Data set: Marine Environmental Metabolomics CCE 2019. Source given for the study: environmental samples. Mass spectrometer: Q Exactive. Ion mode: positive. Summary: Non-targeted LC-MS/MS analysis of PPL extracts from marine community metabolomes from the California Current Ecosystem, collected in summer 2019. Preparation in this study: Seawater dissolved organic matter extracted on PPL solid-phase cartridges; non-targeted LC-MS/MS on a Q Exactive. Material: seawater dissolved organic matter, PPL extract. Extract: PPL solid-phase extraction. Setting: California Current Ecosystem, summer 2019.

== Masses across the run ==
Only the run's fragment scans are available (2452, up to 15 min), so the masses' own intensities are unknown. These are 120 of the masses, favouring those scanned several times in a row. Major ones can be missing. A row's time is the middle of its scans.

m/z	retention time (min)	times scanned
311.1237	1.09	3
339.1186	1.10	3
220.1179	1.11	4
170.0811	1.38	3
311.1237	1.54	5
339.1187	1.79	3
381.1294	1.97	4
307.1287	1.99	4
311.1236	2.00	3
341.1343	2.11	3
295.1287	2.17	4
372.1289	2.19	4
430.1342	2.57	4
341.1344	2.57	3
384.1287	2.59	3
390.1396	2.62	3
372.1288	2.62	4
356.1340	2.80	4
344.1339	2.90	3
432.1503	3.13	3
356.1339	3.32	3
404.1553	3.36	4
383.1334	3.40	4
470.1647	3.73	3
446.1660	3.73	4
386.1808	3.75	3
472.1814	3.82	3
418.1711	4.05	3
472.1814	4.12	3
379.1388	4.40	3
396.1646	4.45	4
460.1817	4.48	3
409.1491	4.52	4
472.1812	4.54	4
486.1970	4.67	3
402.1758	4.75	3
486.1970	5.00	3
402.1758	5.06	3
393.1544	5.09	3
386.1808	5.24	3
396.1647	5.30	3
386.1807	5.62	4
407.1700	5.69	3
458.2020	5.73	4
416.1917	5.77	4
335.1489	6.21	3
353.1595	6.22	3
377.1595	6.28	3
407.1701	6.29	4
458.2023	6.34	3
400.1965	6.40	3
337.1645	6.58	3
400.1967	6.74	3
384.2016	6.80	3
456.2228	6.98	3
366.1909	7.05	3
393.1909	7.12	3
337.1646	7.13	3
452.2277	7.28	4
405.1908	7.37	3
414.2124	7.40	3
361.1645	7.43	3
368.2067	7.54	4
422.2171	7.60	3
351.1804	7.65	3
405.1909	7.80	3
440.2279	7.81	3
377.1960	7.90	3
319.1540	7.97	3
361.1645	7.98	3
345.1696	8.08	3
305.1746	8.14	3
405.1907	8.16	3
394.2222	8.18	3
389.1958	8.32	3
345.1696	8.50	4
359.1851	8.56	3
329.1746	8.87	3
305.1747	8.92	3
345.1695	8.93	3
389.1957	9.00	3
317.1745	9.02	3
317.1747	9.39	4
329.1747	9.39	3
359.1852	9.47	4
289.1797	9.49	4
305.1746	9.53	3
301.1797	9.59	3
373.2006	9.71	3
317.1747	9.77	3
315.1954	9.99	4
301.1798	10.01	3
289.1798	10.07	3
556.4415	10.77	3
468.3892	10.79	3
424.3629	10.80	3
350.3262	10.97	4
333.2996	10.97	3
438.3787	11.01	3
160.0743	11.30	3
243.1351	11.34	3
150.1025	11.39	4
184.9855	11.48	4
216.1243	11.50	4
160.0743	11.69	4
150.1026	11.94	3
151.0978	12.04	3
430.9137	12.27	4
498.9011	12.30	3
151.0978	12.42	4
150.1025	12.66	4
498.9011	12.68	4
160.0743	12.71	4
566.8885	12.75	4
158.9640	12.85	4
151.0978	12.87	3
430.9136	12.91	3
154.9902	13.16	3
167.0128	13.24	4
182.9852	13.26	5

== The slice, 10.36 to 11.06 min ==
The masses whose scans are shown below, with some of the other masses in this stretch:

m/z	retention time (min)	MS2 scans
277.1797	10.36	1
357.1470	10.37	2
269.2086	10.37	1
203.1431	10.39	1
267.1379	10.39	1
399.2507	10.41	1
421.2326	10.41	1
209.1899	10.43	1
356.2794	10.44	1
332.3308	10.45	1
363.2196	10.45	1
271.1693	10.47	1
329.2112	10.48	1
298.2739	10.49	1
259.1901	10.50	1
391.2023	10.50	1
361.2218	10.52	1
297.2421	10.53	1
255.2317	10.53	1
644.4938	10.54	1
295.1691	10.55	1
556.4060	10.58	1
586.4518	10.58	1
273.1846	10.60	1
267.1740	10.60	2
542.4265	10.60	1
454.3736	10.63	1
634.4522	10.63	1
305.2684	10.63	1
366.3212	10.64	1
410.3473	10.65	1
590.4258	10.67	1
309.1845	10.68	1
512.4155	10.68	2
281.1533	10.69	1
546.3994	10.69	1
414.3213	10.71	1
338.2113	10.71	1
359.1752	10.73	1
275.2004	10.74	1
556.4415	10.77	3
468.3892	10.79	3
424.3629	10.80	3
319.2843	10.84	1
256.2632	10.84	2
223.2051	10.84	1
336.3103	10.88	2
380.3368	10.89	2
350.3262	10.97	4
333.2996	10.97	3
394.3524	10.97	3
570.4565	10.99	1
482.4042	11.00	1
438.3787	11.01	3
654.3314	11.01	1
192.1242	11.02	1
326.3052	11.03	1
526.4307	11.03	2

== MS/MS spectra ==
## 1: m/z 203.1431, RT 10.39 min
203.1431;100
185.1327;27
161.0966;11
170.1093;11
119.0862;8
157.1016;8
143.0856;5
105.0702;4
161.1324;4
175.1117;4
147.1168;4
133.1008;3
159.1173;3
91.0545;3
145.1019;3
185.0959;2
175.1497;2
The ion is C14H19O+. (p = 1.00).
Peaks: m/z 91.0545 C7H7+ | m/z 105.0702 C8H9+ (loss of C6H10O) | m/z 119.0862 C9H11+ (loss of C5H8O) | m/z 133.1008 C10H13+ (loss of C4H6O) | m/z 143.0856 C11H11+ (loss of C3H8O) | m/z 145.1019 C11H13+ (loss of C3H6O) | m/z 147.1168 C11H15+ (loss of C3H4O) | m/z 159.1173 C12H15+ (loss of C2H4O) | m/z 161.0966 C11H13O+ (loss of C3H6) | m/z 161.1324 C12H17+ (loss of C2H2O) | m/z 170.1093 C13H14+• | m/z 175.1117 C12H15O+ (loss of C2H4) | m/z 185.1327 C14H17+ (loss of H2O) | m/z 203.1431 C14H19O+ precursor

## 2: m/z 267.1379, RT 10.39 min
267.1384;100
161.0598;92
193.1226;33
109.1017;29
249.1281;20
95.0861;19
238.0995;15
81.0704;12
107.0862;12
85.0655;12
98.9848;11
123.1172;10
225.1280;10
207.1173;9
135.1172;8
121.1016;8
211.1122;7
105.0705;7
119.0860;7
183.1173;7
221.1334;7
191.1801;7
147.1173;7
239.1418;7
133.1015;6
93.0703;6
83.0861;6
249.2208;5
The ion is C18H19O2+. (p = 0.99).
Peaks: m/z 81.0704 C6H9+ | m/z 83.0861 C6H11+ | m/z 85.0655 C5H9O+ | m/z 93.0703 C7H9+ | m/z 95.0861 C7H11+ | m/z 105.0705 C8H9+ | m/z 107.0862 C8H11+ | m/z 109.1017 C8H13+ | m/z 119.0860 C9H11+ | m/z 121.1016 C9H13+ | m/z 133.1015 C10H13+ | m/z 135.1172 C10H15+ | m/z 147.1173 C11H15+ | m/z 161.0598 C10H9O2+ | m/z 183.1173 C14H15+ (loss of C4H4O2) | m/z 207.1173 C16H15+ (loss of C2H4O2) | m/z 211.1122 C15H15O+ (loss of C3H4O) | m/z 221.1334 C17H17+ (loss of CH2O2) | m/z 225.1280 C16H17O+ (loss of C2H2O) | m/z 238.0995 C16H14O2+• | m/z 249.1281 C18H17O+ (loss of H2O) | m/z 267.1384 C18H19O2+ precursor

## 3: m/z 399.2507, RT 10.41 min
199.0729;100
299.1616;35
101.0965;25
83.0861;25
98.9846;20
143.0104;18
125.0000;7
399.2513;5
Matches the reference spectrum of Tri(butoxyethyl)phosphate. Formula C18H39O7P, ion [M+H]+, structure CCCCOCCOP(=O)(OCCOCCCC)OCCOCCCC. (Organic acids and derivatives / Organic phosphoric acids and derivatives).
Peaks: m/z 83.0861 C6H11+ | m/z 98.9846 H4O4P+ | m/z 101.0965 C6H13O+ (piece *CCOCCCC) | m/z 125.0000 C2H6O4P+ | m/z 143.0104 C2H8O5P+ | m/z 199.0729 C6H16O5P+ | m/z 299.1616 C12H28O6P+ (piece *OP(=O)(OCCOCCCC)OCCOCCCC) | m/z 399.2513 C18H40O7P+ precursor

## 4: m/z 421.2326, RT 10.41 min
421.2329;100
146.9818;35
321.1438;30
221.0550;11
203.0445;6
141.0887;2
Elutes with scan 3, and together they fit one molecule, C18H39O7P, as [M+H]+ there and [M+Na]+ here. That would make the ion C18H39NaO7P+.
Ranked candidates for C18H39O7P [M+Na]+: Tri(butoxyethyl)phosphate, CCCCOCCOP(=O)(OCCOCCCC)OCCOCCCC 0.17 | other 0.83
Peaks: m/z 141.0887 C6H14NaO2+ | m/z 146.9818 C2H5NaO4P+ | m/z 203.0445 C6H13NaO4P+ | m/z 221.0550 C6H15NaO5P+ | m/z 321.1438 C12H27NaO6P+ | m/z 421.2329 C18H39NaO7P+ precursor

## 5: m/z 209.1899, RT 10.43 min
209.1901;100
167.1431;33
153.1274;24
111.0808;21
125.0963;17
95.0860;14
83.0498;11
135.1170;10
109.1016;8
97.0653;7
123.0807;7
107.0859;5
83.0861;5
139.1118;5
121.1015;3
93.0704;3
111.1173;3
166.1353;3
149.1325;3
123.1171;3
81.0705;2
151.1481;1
The ion is C14H25O+. (p = 1.00).
Peaks: m/z 81.0705 C6H9+ | m/z 83.0498 C5H7O+ | m/z 83.0861 C6H11+ | m/z 93.0704 C7H9+ | m/z 95.0860 C7H11+ | m/z 97.0653 C6H9O+ | m/z 107.0859 C8H11+ | m/z 109.1016 C8H13+ | m/z 111.0808 C7H11O+ (loss of C7H14) | m/z 111.1173 C8H15+ (loss of C6H10O) | m/z 121.1015 C9H13+ (loss of C5H12O) | m/z 123.0807 C8H11O+ (loss of C6H14) | m/z 123.1171 C9H15+ (loss of C5H10O) | m/z 125.0963 C8H13O+ (loss of C6H12) | m/z 135.1170 C10H15+ (loss of C4H10O) | m/z 139.1118 C9H15O+ (loss of C5H10) | m/z 149.1325 C11H17+ (loss of C3H8O) | m/z 151.1481 C11H19+ (loss of C3H6O) | m/z 153.1274 C10H17O+ (loss of C4H8) | m/z 167.1431 C11H19O+ (loss of C3H6) | m/z 209.1901 C14H25O+ precursor

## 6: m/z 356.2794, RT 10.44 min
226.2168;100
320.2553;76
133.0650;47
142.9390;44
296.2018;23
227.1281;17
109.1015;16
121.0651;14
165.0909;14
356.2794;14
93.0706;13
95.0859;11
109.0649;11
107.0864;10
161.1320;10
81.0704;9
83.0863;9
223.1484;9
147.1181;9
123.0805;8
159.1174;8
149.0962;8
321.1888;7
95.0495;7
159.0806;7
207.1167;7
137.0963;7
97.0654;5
Tentative composition C20H38NO4+. (p = 0.86).
Peaks: m/z 81.0704 C6H9+ | m/z 83.0863 C6H11+ | m/z 93.0706 C7H9+ | m/z 95.0495 C6H7O+ | m/z 95.0859 C7H11+ | m/z 97.0654 C6H9O+ | m/z 107.0864 C8H11+ | m/z 109.0649 C7H9O+ | m/z 109.1015 C8H13+ | m/z 121.0651 C8H9O+ | m/z 123.0805 C8H11O+ | m/z 133.0650 C9H9O+ | m/z 137.0963 C9H13O+ | m/z 147.1181 C11H15+ | m/z 149.0962 C10H13O+ | m/z 159.0806 C11H11O+ | m/z 159.1174 C12H15+ | m/z 161.1320 C12H17+ | m/z 165.0909 C10H13O2+ | m/z 226.2168 C14H28NO+ | m/z 227.1281 C12H19O4+ | m/z 356.2794 C20H38NO4+ precursor

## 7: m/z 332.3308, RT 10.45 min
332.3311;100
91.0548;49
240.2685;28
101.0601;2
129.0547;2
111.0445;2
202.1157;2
[M]+ of C23H42N: Benzyl-dimethyl-tetradecylammonium, CCCCCCCCCCCCCC[N+](C)(C)Cc1ccccc1, or an isomer much like it. (p = 0.96). Likely class: Benzene and substituted derivatives.
Peaks: m/z 91.0548 C7H7+ | m/z 240.2685 C16H34N+ (loss of C7H8) | m/z 332.3311 C23H42N+ precursor

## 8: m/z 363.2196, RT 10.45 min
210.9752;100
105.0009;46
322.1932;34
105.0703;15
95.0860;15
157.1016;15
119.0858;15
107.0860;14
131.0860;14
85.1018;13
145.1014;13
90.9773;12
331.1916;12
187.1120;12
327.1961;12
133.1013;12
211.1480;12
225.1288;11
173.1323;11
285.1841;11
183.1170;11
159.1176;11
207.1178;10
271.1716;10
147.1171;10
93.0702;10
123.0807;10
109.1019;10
The ion is C18H35O5S+. (p = 0.97). Likely class: Carboxylic acids and derivatives. This scan alone may not settle the call.
Peaks: m/z 85.1018 C6H13+ | m/z 93.0702 C7H9+ | m/z 95.0860 C7H11+ | m/z 105.0009 C3H5O2S+ | m/z 105.0703 C8H9+ | m/z 107.0860 C8H11+ | m/z 109.1019 C8H13+ | m/z 119.0858 C9H11+ | m/z 123.0807 C8H11O+ | m/z 131.0860 C10H11+ | m/z 133.1013 C10H13+ | m/z 145.1014 C11H13+ | m/z 147.1171 C11H15+ | m/z 159.1176 C12H15+ | m/z 173.1323 C13H17+ | m/z 183.1170 C14H15+ | m/z 187.1120 C13H15O+ | m/z 211.1480 C16H19+

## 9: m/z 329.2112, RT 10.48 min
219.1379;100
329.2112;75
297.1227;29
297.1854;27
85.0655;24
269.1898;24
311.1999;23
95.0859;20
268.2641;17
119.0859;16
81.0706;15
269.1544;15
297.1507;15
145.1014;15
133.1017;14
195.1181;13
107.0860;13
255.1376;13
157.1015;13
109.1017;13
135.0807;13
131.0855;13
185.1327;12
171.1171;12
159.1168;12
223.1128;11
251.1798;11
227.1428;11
The ion is C21H29O3+. (p = 1.00).
Peaks: m/z 81.0706 C6H9+ | m/z 85.0655 C5H9O+ | m/z 95.0859 C7H11+ | m/z 107.0860 C8H11+ | m/z 109.1017 C8H13+ | m/z 119.0859 C9H11+ | m/z 131.0855 C10H11+ | m/z 133.1017 C10H13+ | m/z 135.0807 C9H11O+ | m/z 145.1014 C11H13+ | m/z 159.1168 C12H15+ | m/z 171.1171 C13H15+ | m/z 185.1327 C14H17+ | m/z 195.1181 C15H15+ | m/z 219.1379 C14H19O2+ | m/z 227.1428 C16H19O+ | m/z 251.1798 C19H23+ (loss of C2H6O3) | m/z 255.1376 C17H19O2+ (loss of C4H10O) | m/z 269.1544 C18H21O2+ (loss of C3H8O) | m/z 269.1898 C19H25O+ (loss of C2H4O2) | m/z 297.1854 C20H25O2+ (loss of CH4O) | m/z 329.2112 C21H29O3+ precursor

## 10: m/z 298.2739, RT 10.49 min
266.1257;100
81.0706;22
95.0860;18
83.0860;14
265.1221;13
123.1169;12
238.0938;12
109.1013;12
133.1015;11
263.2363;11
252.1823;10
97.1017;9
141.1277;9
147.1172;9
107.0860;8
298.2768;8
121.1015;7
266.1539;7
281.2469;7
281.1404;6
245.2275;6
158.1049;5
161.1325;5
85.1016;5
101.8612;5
The ion is C18H36NO2+.

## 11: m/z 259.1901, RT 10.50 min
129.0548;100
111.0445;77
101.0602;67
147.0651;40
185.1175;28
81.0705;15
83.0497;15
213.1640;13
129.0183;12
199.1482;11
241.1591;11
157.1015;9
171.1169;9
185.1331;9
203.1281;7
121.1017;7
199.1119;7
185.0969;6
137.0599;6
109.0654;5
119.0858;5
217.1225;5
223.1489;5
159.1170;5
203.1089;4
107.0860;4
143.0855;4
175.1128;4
C14H27O4+; most likely C14H26O4 as [M+H]+. No structure assigned. (p = 0.97).
Peaks: m/z 81.0705 C6H9+ | m/z 83.0497 C5H7O+ | m/z 101.0602 C5H9O2+ | m/z 107.0860 C8H11+ | m/z 109.0654 C7H9O+ | m/z 111.0445 C6H7O2+ | m/z 119.0858 C9H11+ | m/z 121.1017 C9H13+ | m/z 129.0548 C6H9O3+ | m/z 137.0599 C8H9O2+ | m/z 143.0855 C11H11+ | m/z 147.0651 C6H11O4+ | m/z 159.1170 C12H15+ | m/z 171.1169 C13H15+ | m/z 175.1128 C12H15O+ | m/z 185.1175 C10H17O3+ (loss of C4H10O) | m/z 203.1281 C10H19O4+ (loss of C4H8)

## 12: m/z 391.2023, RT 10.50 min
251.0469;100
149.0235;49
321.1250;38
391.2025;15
C22H32O4P+; most likely C22H31O4P as [M+H]+. No structure assigned. (p = 0.98). Likely class: Organic phosphoric acids and derivatives.
Ranked candidates for C22H31O4P [M+H]+: bis[4-(2-methylbutan-2-yl)phenyl] hydrogen phosphate, CCC(C)(C)c1ccc(OP(=O)(O)Oc2ccc(C(C)(C)CC)cc2)cc1 0.11 | other 0.89
Peaks: m/z 251.0469 C12H12O4P+ | m/z 321.1250 C17H22O4P+ (loss of C5H10) | m/z 391.2025 C22H32O4P+ precursor

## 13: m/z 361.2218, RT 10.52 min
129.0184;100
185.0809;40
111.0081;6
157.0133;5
Tributyl citrate, C18H32O7, [M+H]+, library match (level 2). SMILES CCCCOC(=O)CC(O)(CC(=O)OCCCC)C(=O)OCCCC.
Peaks: m/z 111.0081 C5H3O3+ | m/z 129.0184 C5H5O4+ | m/z 157.0133 C6H5O5+ | m/z 185.0809 C9H13O4+

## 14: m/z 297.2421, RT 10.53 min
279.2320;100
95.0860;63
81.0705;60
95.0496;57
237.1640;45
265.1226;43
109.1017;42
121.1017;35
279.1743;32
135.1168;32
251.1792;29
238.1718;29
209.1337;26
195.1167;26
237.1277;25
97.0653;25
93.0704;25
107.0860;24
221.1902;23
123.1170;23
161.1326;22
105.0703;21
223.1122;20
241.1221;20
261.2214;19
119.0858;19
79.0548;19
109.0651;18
The ion is C18H33O3+. (p = 0.99).
Peaks: m/z 79.0548 C6H7+ | m/z 81.0705 C6H9+ | m/z 93.0704 C7H9+ | m/z 95.0496 C6H7O+ | m/z 95.0860 C7H11+ | m/z 97.0653 C6H9O+ | m/z 105.0703 C8H9+ | m/z 107.0860 C8H11+ | m/z 109.0651 C7H9O+ | m/z 109.1017 C8H13+ | m/z 119.0858 C9H11+ | m/z 121.1017 C9H13+ | m/z 123.1170 C9H15+ | m/z 135.1168 C10H15+ | m/z 161.1326 C12H17+ | m/z 221.1902 C15H25O+ (loss of C3H8O2) | m/z 261.2214 C18H29O+ (loss of 2 H2O) | m/z 279.2320 C18H31O2+ (loss of H2O)

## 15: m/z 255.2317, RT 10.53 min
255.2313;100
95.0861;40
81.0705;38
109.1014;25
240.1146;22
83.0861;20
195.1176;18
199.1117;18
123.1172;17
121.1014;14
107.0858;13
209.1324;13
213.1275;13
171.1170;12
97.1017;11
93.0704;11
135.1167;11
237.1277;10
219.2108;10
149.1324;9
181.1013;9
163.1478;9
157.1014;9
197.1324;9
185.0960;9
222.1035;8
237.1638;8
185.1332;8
The ion is C16H31O2+.

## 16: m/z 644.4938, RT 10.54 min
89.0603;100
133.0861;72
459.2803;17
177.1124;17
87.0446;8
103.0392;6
Level 3: related to the [M+NH4]+ ion of Polidocanol, CCCCCCCCCCCCOCCOCCOCCOCCOCCOCCOCCOCCOCCO, with +C2H4O (+44.0262 Da). (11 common, 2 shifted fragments) That gives C32H66O11 ([M+NH4]+). Treat the relationship as a lead only.
Peaks: m/z 87.0446 C4H7O2+ | m/z 89.0603 C4H9O2+ | m/z 133.0861 C6H13O3+ | m/z 177.1124 C8H17O4+ | m/z 459.2803 C20H43O11+

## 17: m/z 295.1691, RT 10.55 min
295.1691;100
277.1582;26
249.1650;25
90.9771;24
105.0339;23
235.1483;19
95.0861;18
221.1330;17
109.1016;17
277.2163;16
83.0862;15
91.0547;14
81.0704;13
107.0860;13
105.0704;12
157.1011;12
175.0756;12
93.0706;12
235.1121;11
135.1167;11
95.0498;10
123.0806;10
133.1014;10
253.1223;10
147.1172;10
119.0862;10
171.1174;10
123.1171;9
The ion is C20H23O2+. (p = 0.98).
Peaks: m/z 81.0704 C6H9+ | m/z 83.0862 C6H11+ | m/z 91.0547 C7H7+ | m/z 93.0706 C7H9+ | m/z 95.0498 C6H7O+ | m/z 95.0861 C7H11+ | m/z 105.0339 C7H5O+ | m/z 105.0704 C8H9+ | m/z 107.0860 C8H11+ | m/z 109.1016 C8H13+ | m/z 119.0862 C9H11+ | m/z 123.0806 C8H11O+ | m/z 123.1171 C9H15+ | m/z 133.1014 C10H13+ | m/z 135.1167 C10H15+ | m/z 147.1172 C11H15+ | m/z 171.1174 C13H15+ | m/z 175.0756 C11H11O2+ | m/z 221.1330 C17H17+ (loss of C3H6O2) | m/z 235.1121 C17H15O+ (loss of C3H8O) | m/z 235.1483 C18H19+ (loss of C2H4O2) | m/z 249.1650 C19H21+ (loss of CH2O2) | m/z 253.1223 C17H17O2+ (loss of C3H6) | m/z 295.1691 C20H23O2+ precursor

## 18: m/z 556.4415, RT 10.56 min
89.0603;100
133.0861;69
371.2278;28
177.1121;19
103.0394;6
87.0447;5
[M+NH4]+ of C28H58O9; probably Octaethylene glycol monododecyl ether, CCCCCCCCCCCCOCCOCCOCCOCCOCCOCCOCCOCCO or a near isomer. (p = 0.74). Likely class: Organooxygen compounds.
Peaks: m/z 87.0447 C4H7O2+ | m/z 89.0603 C4H9O2+ | m/z 103.0394 C4H7O3+ | m/z 133.0861 C6H13O3+ | m/z 177.1121 C8H17O4+ | m/z 371.2278 C16H35O9+

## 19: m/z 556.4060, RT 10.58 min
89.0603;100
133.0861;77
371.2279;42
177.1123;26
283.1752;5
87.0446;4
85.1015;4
C27H58NO10+; most likely C27H54O10 as [M+NH4]+. No structure assigned. (p = 0.73).
Ranked candidates for C27H54O10 [M+NH4]+: CCCCCCCCCCCOCCOCCOCCOCCOCCOCCOCCOCC(=O)O 0.45 | other 0.55
Peaks: m/z 85.1015 C6H13+ | m/z 87.0446 C4H7O2+ | m/z 89.0603 C4H9O2+ | m/z 133.0861 C6H13O3+ | m/z 177.1123 C8H17O4+ | m/z 283.1752 C12H27O7+ | m/z 371.2279 C16H35O9+

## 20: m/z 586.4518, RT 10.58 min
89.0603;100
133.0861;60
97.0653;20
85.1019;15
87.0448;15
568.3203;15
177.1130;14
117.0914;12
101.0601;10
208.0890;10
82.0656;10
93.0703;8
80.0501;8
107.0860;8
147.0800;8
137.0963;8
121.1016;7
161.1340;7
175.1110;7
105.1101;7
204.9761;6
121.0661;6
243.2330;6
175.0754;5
[M+NH4]+ of C29H60O10; a weak lead is CCCCCCCCCCCOCCOCCOCCOCCOCCOCCOCCOCCOCCO or something close to it. (p = 0.64).
Peaks: m/z 85.1019 C6H13+ | m/z 87.0448 C4H7O2+ | m/z 89.0603 C4H9O2+ | m/z 93.0703 C7H9+ | m/z 97.0653 C6H9O+ | m/z 101.0601 C5H9O2+ | m/z 107.0860 C8H11+ | m/z 117.0914 C6H13O2+ | m/z 121.1016 C9H13+ | m/z 133.0861 C6H13O3+ | m/z 137.0963 C9H13O+ | m/z 147.0800 C10H11O+ | m/z 175.0754 C11H11O2+ | m/z 177.1130 C8H17O4+ | m/z 243.2330 C15H31O2+

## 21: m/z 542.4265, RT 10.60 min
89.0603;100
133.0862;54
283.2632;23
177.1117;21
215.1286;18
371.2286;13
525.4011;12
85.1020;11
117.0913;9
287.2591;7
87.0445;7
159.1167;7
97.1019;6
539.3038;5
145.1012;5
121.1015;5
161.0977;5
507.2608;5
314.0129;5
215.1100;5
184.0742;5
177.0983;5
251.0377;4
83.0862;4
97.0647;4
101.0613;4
C27H60NO9+; most likely C27H56O9 as [M+NH4]+. No structure assigned. (p = 0.95). Likely class: Organooxygen compounds.
Ranked candidates for C27H56O9 [M+NH4]+: CCCCCCCCCCCOCCOCCOCCOCCOCCOCCOCCOCCO 0.52 | other 0.48
Peaks: m/z 83.0862 C6H11+ | m/z 85.1020 C6H13+ | m/z 87.0445 C4H7O2+ | m/z 89.0603 C4H9O2+ | m/z 97.0647 C6H9O+ | m/z 97.1019 C7H13+ | m/z 117.0913 C6H13O2+ | m/z 121.1015 C9H13+ | m/z 133.0862 C6H13O3+ | m/z 145.1012 C11H13+ | m/z 159.1167 C12H15+ | m/z 177.1117 C8H17O4+ | m/z 215.1286 C11H19O4+ | m/z 283.2632 C18H35O2+ | m/z 287.2591 C17H35O3+ | m/z 371.2286 C16H35O9+ | m/z 525.4011 C27H57O9+ (loss of NH3)

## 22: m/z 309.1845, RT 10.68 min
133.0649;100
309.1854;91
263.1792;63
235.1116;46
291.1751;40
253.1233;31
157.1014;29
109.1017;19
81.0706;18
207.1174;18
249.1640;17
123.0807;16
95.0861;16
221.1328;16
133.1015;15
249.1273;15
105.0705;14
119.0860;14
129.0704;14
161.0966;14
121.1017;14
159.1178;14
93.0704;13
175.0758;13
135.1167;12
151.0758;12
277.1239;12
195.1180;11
The ion is C21H25O2+. (p = 0.98).
Peaks: m/z 81.0706 C6H9+ | m/z 93.0704 C7H9+ | m/z 95.0861 C7H11+ | m/z 105.0705 C8H9+ | m/z 109.1017 C8H13+ | m/z 119.0860 C9H11+ | m/z 121.1017 C9H13+ | m/z 123.0807 C8H11O+ | m/z 129.0704 C10H9+ | m/z 133.0649 C9H9O+ | m/z 133.1015 C10H13+ | m/z 135.1167 C10H15+ | m/z 151.0758 C9H11O2+ | m/z 159.1178 C12H15+ | m/z 161.0966 C11H13O+ | m/z 175.0758 C11H11O2+ | m/z 195.1180 C15H15+ | m/z 207.1174 C16H15+ | m/z 221.1328 C17H17+ (loss of C4H8O2) | m/z 235.1116 C17H15O+ (loss of C4H10O) | m/z 249.1273 C18H17O+ (loss of C3H8O) | m/z 249.1640 C19H21+ (loss of C2H4O2) | m/z 253.1233 C17H17O2+ (loss of C4H8) | m/z 263.1792 C20H23+ (loss of CH2O2) | m/z 291.1751 C21H23O+ (loss of H2O) | m/z 309.1854 C21H25O2+ precursor

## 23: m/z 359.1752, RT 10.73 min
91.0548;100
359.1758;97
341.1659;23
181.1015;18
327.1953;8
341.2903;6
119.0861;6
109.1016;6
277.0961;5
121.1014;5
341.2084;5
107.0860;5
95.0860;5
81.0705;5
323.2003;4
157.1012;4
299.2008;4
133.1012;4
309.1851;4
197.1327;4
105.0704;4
Tentative composition C23H23N2O2+. (p = 0.57).
Peaks: m/z 81.0705 C6H9+ | m/z 91.0548 C7H7+ | m/z 95.0860 C7H11+ | m/z 105.0704 C8H9+ | m/z 107.0860 C8H11+ | m/z 109.1016 C8H13+ | m/z 119.0861 C9H11+ | m/z 121.1014 C9H13+ | m/z 133.1012 C10H13+ | m/z 181.1015 C14H13+ | m/z 197.1327 C15H17+ | m/z 341.1659 C23H21N2O+ (loss of H2O) | m/z 359.1758 C23H23N2O2+ precursor

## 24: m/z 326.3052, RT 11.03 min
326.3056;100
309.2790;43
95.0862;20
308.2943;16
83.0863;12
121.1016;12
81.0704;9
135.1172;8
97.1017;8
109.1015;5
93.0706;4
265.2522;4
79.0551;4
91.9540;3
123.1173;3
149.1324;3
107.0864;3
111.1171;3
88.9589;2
The ion is C20H40NO2+. (p = 1.00). Likely class: Organonitrogen compounds.
Peaks: m/z 79.0551 C6H7+ | m/z 81.0704 C6H9+ | m/z 83.0863 C6H11+ | m/z 93.0706 C7H9+ | m/z 95.0862 C7H11+ | m/z 97.1017 C7H13+ | m/z 107.0864 C8H11+ | m/z 109.1015 C8H13+ | m/z 111.1171 C8H15+ | m/z 121.1016 C9H13+ | m/z 123.1173 C9H15+ | m/z 135.1172 C10H15+ | m/z 149.1324 C11H17+ | m/z 309.2790 C20H37O2+ (loss of NH3) | m/z 326.3056 C20H40NO2+ precursor

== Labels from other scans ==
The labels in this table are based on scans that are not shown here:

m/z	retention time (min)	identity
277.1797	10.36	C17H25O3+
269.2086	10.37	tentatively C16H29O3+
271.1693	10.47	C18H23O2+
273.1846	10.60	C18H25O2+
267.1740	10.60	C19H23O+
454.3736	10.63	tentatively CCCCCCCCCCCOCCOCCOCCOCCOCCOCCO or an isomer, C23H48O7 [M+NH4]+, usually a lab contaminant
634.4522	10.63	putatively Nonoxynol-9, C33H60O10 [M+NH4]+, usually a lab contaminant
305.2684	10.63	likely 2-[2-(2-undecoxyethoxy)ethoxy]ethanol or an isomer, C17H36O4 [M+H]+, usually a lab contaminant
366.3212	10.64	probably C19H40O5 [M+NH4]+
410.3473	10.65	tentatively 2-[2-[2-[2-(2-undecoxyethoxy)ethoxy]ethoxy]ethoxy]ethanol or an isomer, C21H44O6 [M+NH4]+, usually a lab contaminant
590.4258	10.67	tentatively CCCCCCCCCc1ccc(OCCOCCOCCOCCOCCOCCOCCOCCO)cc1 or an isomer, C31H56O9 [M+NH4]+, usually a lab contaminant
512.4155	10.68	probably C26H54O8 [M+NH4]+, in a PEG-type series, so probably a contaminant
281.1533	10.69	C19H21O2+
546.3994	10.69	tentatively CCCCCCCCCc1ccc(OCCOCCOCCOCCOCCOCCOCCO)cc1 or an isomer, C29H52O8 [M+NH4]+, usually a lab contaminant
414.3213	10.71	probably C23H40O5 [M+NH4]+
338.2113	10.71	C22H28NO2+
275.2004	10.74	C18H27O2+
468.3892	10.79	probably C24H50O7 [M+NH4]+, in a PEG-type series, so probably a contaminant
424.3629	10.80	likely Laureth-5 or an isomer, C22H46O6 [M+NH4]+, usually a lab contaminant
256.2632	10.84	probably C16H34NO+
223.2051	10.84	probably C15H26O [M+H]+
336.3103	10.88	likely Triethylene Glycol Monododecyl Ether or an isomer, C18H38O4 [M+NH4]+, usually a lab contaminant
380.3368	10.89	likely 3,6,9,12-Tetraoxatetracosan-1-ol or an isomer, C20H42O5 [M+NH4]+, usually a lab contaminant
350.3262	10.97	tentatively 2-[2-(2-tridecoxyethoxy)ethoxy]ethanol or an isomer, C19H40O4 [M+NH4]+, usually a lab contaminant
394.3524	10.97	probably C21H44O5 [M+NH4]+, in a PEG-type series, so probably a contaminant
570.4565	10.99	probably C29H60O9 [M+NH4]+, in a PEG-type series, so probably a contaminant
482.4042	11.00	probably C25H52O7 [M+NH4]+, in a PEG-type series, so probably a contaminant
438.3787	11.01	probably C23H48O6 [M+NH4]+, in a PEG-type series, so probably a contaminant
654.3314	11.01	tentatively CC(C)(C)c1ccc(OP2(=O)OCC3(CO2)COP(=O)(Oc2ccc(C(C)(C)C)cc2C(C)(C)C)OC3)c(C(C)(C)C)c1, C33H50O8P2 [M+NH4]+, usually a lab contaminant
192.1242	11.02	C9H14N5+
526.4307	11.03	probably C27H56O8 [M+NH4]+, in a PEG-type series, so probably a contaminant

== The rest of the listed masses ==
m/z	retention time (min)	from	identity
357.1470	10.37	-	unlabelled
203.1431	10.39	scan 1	C14H19O+
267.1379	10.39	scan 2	C18H19O2+
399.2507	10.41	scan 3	putatively Tri(butoxyethyl)phosphate, C18H39O7P [M+H]+, usually a lab contaminant
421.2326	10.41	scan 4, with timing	probably [M+Na]+ of the molecule that gives 399.2507 (putatively Tri(butoxyethyl)phosphate), usually a lab contaminant
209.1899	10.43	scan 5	C14H25O+
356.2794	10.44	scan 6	tentatively C20H38NO4+
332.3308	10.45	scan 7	Benzyl-dimethyl-tetradecylammonium or an isomer, C23H42N [M]+, usually a lab contaminant
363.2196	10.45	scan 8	probably C18H35O5S+
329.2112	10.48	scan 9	C21H29O3+
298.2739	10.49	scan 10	probably C18H36NO2+
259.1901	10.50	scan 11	probably C14H26O4 [M+H]+
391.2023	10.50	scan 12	probably C22H31O4P [M+H]+
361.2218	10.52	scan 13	putatively Tributyl citrate, C18H32O7 [M+H]+, usually a lab contaminant
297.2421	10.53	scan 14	C18H33O3+
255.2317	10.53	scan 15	probably C16H31O2+
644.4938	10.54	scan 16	probably C32H66O11 [M+NH4]+, in a PEG-type series, so probably a contaminant
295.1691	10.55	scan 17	C20H23O2+
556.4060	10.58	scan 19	probably C27H54O10 [M+NH4]+
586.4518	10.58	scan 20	tentatively CCCCCCCCCCCOCCOCCOCCOCCOCCOCCOCCOCCOCCO or an isomer, C29H60O10 [M+NH4]+, usually a lab contaminant
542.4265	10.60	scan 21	probably C27H56O9 [M+NH4]+
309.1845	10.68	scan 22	C21H25O2+
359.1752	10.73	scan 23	tentatively C23H23N2O2+
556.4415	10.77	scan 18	likely Octaethylene glycol monododecyl ether or an isomer, C28H58O9 [M+NH4]+, usually a lab contaminant
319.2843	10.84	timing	probably [M+H]+ of the molecule that gives 336.3103 (likely Triethylene Glycol Monododecyl Ether or an isomer), usually a lab contaminant
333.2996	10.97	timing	probably [M+H]+ of the molecule that gives 350.3262 (tentatively 2-[2-(2-tridecoxyethoxy)ethoxy]ethanol or an isomer), usually a lab contaminant
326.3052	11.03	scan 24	C20H40NO2+

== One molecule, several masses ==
- At 10.41 min, 2 masses probably come from one molecule, putatively Tri(butoxyethyl)phosphate (C18H39O7P), usually a lab contaminant: 399.2507 [M+H]+ and 421.2326 [M+Na]+.
- At 10.88 min, 2 masses probably come from one molecule, likely Triethylene Glycol Monododecyl Ether or an isomer (C18H38O4), usually a lab contaminant: 336.3103 [M+NH4]+ and 319.2843 [M+H]+.
- At 10.97 min, 2 masses probably come from one molecule, tentatively 2-[2-(2-tridecoxyethoxy)ethoxy]ethanol or an isomer (C19H40O4), usually a lab contaminant: 350.3262 [M+NH4]+ and 333.2996 [M+H]+.